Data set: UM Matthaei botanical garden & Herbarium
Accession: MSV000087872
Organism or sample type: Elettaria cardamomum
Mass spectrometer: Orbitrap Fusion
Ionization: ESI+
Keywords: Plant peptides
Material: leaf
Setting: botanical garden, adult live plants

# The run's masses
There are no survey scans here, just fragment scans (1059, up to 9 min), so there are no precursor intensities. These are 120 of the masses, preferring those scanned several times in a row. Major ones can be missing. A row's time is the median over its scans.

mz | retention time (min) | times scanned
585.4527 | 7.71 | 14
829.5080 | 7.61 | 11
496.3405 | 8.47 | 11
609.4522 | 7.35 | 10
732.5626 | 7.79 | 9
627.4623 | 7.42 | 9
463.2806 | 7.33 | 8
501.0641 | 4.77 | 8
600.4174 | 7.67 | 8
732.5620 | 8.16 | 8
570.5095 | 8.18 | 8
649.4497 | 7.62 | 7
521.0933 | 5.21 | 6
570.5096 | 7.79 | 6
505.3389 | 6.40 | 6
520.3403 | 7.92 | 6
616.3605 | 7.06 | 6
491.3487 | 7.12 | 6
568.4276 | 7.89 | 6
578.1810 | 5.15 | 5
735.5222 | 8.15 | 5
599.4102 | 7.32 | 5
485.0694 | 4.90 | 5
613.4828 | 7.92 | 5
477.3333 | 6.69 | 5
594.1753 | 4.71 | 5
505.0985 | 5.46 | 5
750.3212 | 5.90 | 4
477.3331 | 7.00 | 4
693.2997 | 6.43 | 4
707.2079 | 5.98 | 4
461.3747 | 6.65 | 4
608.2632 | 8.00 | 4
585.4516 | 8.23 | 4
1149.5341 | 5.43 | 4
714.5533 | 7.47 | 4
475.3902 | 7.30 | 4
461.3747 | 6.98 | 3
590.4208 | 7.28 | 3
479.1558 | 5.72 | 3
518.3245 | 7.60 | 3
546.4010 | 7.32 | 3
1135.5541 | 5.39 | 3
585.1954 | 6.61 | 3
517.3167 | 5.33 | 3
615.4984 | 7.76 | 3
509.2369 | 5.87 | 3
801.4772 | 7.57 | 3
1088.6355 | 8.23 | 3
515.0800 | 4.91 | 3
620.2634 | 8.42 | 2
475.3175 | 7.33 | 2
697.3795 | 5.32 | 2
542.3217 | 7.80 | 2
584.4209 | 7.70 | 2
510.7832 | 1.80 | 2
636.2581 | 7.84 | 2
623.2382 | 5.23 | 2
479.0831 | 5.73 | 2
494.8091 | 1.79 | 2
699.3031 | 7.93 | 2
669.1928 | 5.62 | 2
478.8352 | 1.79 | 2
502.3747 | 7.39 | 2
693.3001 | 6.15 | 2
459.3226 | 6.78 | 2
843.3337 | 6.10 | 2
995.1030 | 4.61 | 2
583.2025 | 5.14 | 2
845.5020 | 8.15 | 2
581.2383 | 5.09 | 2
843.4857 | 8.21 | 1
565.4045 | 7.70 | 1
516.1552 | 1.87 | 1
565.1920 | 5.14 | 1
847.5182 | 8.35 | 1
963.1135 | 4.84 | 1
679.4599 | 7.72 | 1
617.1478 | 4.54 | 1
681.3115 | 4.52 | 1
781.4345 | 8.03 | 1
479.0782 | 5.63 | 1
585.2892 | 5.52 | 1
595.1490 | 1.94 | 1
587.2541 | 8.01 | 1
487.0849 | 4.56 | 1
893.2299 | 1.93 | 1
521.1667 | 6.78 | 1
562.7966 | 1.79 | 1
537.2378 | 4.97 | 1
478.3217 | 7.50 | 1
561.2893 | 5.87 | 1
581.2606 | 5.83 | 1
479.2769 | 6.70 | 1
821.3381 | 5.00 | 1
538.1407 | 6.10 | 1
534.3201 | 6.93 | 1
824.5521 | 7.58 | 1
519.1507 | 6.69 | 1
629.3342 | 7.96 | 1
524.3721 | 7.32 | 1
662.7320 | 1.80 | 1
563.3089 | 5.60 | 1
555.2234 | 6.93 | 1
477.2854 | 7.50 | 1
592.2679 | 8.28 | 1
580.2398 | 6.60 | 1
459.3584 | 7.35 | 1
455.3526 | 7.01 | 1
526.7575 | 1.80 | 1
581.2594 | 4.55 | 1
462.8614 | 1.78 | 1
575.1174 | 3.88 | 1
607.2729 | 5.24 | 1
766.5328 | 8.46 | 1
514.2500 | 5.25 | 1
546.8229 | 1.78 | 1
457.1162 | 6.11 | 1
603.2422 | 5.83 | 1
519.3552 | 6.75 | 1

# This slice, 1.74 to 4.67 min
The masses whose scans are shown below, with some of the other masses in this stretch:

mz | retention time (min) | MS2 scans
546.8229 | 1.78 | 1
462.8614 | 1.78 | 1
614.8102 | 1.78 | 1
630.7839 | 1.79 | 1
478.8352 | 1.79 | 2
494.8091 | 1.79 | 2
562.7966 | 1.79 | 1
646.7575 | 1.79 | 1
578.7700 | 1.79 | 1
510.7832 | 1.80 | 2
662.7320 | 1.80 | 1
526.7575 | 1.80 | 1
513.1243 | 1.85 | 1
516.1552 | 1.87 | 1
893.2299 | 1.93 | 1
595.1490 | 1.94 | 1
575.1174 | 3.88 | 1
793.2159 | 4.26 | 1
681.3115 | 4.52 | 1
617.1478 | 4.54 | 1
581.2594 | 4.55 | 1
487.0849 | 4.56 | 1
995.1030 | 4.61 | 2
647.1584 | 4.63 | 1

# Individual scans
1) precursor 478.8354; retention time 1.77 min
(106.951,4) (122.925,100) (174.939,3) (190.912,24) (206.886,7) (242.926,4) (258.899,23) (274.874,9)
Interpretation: Likely inorganic or metal-containing ion. Confidence 0.80.

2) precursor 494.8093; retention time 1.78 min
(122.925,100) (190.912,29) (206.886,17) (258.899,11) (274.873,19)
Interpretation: Likely inorganic or metal-containing ion. Confidence 0.80.

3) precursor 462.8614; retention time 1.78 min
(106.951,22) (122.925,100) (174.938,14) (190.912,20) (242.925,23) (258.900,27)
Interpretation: Likely inorganic or metal-containing ion. Confidence 0.80.

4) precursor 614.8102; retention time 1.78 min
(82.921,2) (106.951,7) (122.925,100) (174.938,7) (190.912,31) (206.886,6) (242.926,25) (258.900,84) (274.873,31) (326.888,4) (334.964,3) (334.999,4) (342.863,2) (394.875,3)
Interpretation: Likely inorganic or metal-containing ion. Confidence 0.80.

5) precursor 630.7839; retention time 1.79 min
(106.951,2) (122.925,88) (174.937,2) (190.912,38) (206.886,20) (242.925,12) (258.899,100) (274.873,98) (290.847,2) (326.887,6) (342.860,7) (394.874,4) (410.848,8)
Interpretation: Likely inorganic or metal-containing ion. Confidence 0.80.

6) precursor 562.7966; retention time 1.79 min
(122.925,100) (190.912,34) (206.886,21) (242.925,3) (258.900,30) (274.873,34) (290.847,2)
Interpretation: Likely inorganic or metal-containing ion. Confidence 0.80.

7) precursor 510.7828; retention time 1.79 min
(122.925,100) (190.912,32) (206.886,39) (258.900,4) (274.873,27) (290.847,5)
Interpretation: Likely inorganic or metal-containing ion. Confidence 0.80.

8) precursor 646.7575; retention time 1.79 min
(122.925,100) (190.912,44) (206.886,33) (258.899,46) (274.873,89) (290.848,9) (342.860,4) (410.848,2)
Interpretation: Likely inorganic or metal-containing ion. Confidence 0.80.

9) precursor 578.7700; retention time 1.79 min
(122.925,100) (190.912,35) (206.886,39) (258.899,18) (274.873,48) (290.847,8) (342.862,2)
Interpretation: Likely inorganic or metal-containing ion. Confidence 0.80.

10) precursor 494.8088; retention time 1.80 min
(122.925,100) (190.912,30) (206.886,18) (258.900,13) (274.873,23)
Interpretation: Likely inorganic or metal-containing ion. Confidence 0.80.

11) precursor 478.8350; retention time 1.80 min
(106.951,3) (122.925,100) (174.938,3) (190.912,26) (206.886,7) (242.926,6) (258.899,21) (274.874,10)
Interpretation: Likely inorganic or metal-containing ion. Confidence 0.80.

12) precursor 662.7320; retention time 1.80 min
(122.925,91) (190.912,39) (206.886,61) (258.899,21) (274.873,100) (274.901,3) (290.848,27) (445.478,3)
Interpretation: Likely inorganic or metal-containing ion. Confidence 0.80.

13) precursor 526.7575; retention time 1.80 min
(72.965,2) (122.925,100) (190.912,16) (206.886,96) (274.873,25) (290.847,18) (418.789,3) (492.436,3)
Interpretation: Likely inorganic or metal-containing ion. Confidence 0.80.

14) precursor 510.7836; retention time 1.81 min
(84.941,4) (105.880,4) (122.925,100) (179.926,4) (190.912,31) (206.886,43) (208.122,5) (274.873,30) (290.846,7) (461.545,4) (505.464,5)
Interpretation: Likely inorganic or metal-containing ion. Confidence 0.80.

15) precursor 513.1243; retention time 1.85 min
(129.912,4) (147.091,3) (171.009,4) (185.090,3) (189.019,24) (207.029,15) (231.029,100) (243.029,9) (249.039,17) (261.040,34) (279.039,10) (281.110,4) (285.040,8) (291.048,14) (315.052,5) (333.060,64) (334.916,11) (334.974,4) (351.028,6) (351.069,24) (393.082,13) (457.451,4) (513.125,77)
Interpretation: Mass differences fit C6H12O6 to 333.060, C12H20O10 to 189.019. No confident formula. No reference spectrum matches.

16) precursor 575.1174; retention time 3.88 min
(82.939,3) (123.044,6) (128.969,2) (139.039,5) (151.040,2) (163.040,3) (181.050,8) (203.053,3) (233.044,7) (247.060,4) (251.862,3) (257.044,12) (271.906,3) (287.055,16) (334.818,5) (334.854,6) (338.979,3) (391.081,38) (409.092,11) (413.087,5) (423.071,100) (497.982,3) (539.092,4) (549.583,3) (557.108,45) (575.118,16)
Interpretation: Tentatively O=C1Oc2cc(O)c3c(c2C12c1c(O)cc(O)cc1OC2c1ccc(O)c(O)c1)OC(c1ccc(O)c(O)c1)C(O)C3 or a related isomer (C30H22O12, [M+H]+). Confidence 0.57.
Chance of each structure for C30H22O12 [M+H]+:
O=C1Oc2cc(O)c3c(c2C12c1c(O)cc(O)cc1OC2c1ccc(O)c(O)c1)OC(c1ccc(O)c(O)c1)C(O)C3, p=11%
other, p=89%
Peak assignments:
m/z 123.044 C7H7O2+
m/z 139.039 C7H7O3+
m/z 181.050 C9H9O4+
m/z 233.044 C12H9O5+
m/z 257.044 C14H9O5+
m/z 287.055 C15H11O6+
m/z 391.081 C22H15O7+
m/z 409.092 C22H17O8+
m/z 413.087 C21H17O9+
m/z 423.071 C22H15O9+
m/z 557.108 C30H21O11+
m/z 575.118 C30H23O12+ (precursor)

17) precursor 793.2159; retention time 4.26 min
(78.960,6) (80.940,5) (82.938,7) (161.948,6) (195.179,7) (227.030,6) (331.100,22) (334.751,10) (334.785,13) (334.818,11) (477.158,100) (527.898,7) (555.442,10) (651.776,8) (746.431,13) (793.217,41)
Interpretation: C34H42NaO20+; most likely C34H42O20 as [M+Na]+. No structure assigned. Confidence 0.84.
Chance of each structure for C34H42O20 [M+Na]+:
COc1ccc(-c2oc3cc(O)cc(O)c3c(=O)c2OC2OC(COC3OC(C)C(O)C(O)C3O)C(O)C(O)C2OC2OC(C)C(O)C(O)C2O)cc1O, p=16%
COc1cc(-c2oc3cc(O)cc(O)c3c(=O)c2OC2OC(COC3OC(C)C(O)C(O)C3O)C(O)C(OC3OC(C)C(O)C(O)C3O)C2O)ccc1O, p=9%
COc1cc(O)c2c(=O)c(OC3OC(COC4OC(C)C(O)C(O)C4O)C(O)C(OC4OC(C)C(O)C(O)C4O)C3O)c(-c3ccc(O)c(O)c3)oc2c1, p=8%
COc1cc(-c2oc3cc(O)cc(O)c3c(=O)c2OC2OC(COC3OC(C)C(O)C(O)C3O)C(OC3OC(C)C(O)C(O)C3O)C(O)C2O)ccc1O, p=7%
COc1cc(-c2oc3cc(O)cc(O)c3c(=O)c2OC2OC(COC3OC(C)C(O)C(OC4OC(C)C(O)C(O)C4O)C3O)C(O)C(O)C2O)ccc1O, p=5%
other, p=55%
Peak assignments:
m/z 331.100 C12H20NaO9+
m/z 477.158 C18H30NaO13+
m/z 793.217 C34H42NaO20+ (precursor)

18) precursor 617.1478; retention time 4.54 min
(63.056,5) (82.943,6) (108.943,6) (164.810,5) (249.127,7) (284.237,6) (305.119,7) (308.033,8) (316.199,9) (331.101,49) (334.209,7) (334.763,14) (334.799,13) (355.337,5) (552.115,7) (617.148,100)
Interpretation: Tentatively kaempferol-3-O-rutinoside, CC1OC(OCC2OC(Oc3c(-c4ccc(O)cc4)oc4cc(O)cc(O)c4c3=O)C(O)C(O)C2O)C(O)C(O)C1O or a related isomer (C27H30O15, [M+Na]+).

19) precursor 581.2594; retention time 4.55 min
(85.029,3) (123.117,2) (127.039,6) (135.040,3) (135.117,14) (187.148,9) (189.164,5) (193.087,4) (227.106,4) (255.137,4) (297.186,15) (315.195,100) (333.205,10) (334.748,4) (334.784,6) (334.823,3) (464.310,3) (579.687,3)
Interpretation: Best ion formula, uncertain: C29H41O12+. Confidence 0.89.
Peak assignments:
m/z 127.039 C6H7O3+
m/z 135.117 C10H15+
m/z 187.148 C14H19+
m/z 189.164 C14H21+
m/z 193.087 C11H13O3+
m/z 297.186 C20H25O2+
m/z 315.195 C20H27O3+
m/z 333.205 C20H29O4+

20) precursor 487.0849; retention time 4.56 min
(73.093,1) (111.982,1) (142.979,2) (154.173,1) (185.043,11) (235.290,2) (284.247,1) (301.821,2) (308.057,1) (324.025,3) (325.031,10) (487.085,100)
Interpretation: Tentatively Isoquercitroside, O=c1c(OC2OC(C(O)CO)C(O)C2O)c(-c2ccc(O)c(O)c2)oc2cc(O)cc(O)c12 or a related isomer (C21H20O12, [M+Na]+). A better scan would help confirm this. Confidence 0.57.
Chance of each structure for C21H20O12 [M+Na]+:
Isoquercitroside, O=c1c(OC2OC(C(O)CO)C(O)C2O)c(-c2ccc(O)c(O)c2)oc2cc(O)cc(O)c12, p=40%
O=c1c(OC2OC(CO)C(O)C(O)C2O)c(-c2ccc(O)c(O)c2)oc2c(O)ccc(O)c12, p=4%
O=c1c(OC2OC(O)C(O)C(O)C2CO)c(-c2ccc(O)c(O)c2)oc2cc(O)cc(O)c12, p=3%
O=c1c(OC2OC(C(O)CO)C(O)C2O)c(-c2ccc(O)cc2)oc2c(O)c(O)cc(O)c12, p=3%
O=c1c(OC2OC(CO)C(O)C(O)C2O)c(-c2ccc(O)c(O)c2)oc2ccc(O)c(O)c12, p=3%
other, p=47%
Peak assignments:
m/z 185.043 C6H10NaO5+
m/z 324.025 C15H9NaO7+•
m/z 325.031 C15H10NaO7+
m/z 487.085 C21H20NaO12+ (precursor)

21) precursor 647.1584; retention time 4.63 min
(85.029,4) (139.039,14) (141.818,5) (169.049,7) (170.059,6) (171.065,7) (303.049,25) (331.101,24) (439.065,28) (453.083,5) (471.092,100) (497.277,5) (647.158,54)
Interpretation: C28H32NaO16+; most likely C28H32O16 as [M+Na]+. No structure assigned. Confidence 0.97. Class: Flavonoids.
Chance of each structure for C28H32O16 [M+Na]+:
Isorhamnetin 3-O-neohesperidoside, COc1cc(-c2oc3cc(O)cc(O)c3c(=O)c2OC2OC(CO)C(O)C(O)C2OC2OC(C)C(O)C(O)C2O)ccc1O, p=10%
COc1cc(-c2oc3cc(OC4OC(COC5OC(C)C(O)C(O)C5O)C(O)C(O)C4O)cc(O)c3c(=O)c2O)ccc1O, p=7%
COc1cc(-c2oc3cc(O)cc(O)c3c(=O)c2OC2OC(CO)C(OC3OC(C)C(O)C(O)C3O)C(O)C2O)ccc1O, p=4%
isorhamnetin-3-O-rutinoside, COc1cc(-c2oc3cc(O)cc(O)c3c(=O)c2OC2OC(COC3OC(C)C(O)C(O)C3O)C(O)C(O)C2O)ccc1O, p=3%
other, p=76%
Peak assignments:
m/z 85.029 C4H5O2+
m/z 139.039 C7H7O3+
m/z 169.049 C8H9O4+
m/z 171.065 C8H11O4+
m/z 439.065 C20H16NaO10+
m/z 647.158 C28H32NaO16+ (precursor)

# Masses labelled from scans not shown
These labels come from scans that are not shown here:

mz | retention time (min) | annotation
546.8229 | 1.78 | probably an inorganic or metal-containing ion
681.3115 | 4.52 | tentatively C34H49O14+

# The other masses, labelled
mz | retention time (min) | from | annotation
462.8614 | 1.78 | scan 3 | probably an inorganic or metal-containing ion
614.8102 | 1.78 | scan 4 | probably an inorganic or metal-containing ion
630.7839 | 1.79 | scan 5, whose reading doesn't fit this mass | unassigned
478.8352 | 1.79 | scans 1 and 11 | probably an inorganic or metal-containing ion
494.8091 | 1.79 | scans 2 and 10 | probably an inorganic or metal-containing ion
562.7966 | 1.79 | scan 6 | probably an inorganic or metal-containing ion
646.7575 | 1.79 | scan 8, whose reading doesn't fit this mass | unassigned
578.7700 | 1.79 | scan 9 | probably an inorganic or metal-containing ion
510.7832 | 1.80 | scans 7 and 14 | probably an inorganic or metal-containing ion
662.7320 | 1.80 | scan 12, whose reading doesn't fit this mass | unassigned
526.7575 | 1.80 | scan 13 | probably an inorganic or metal-containing ion
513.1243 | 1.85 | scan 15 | unassigned
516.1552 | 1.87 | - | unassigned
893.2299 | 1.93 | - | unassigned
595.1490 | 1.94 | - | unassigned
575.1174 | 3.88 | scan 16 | tentatively O=C1Oc2cc(O)c3c(c2C12c1c(O)cc(O)cc1OC2c1ccc(O)c(O)c1)OC(c1ccc(O)c(O)c1)C(O)C3 or an isomer, C30H22O12 [M+H]+
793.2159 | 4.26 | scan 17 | probably C34H42O20 [M+Na]+
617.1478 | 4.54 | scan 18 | tentatively kaempferol-3-O-rutinoside or an isomer, C27H30O15 [M+Na]+
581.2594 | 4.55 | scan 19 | tentatively C29H41O12+
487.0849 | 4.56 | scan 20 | tentatively Isoquercitroside or an isomer, C21H20O12 [M+Na]+
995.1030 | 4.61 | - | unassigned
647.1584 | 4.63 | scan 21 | probably C28H32O16 [M+Na]+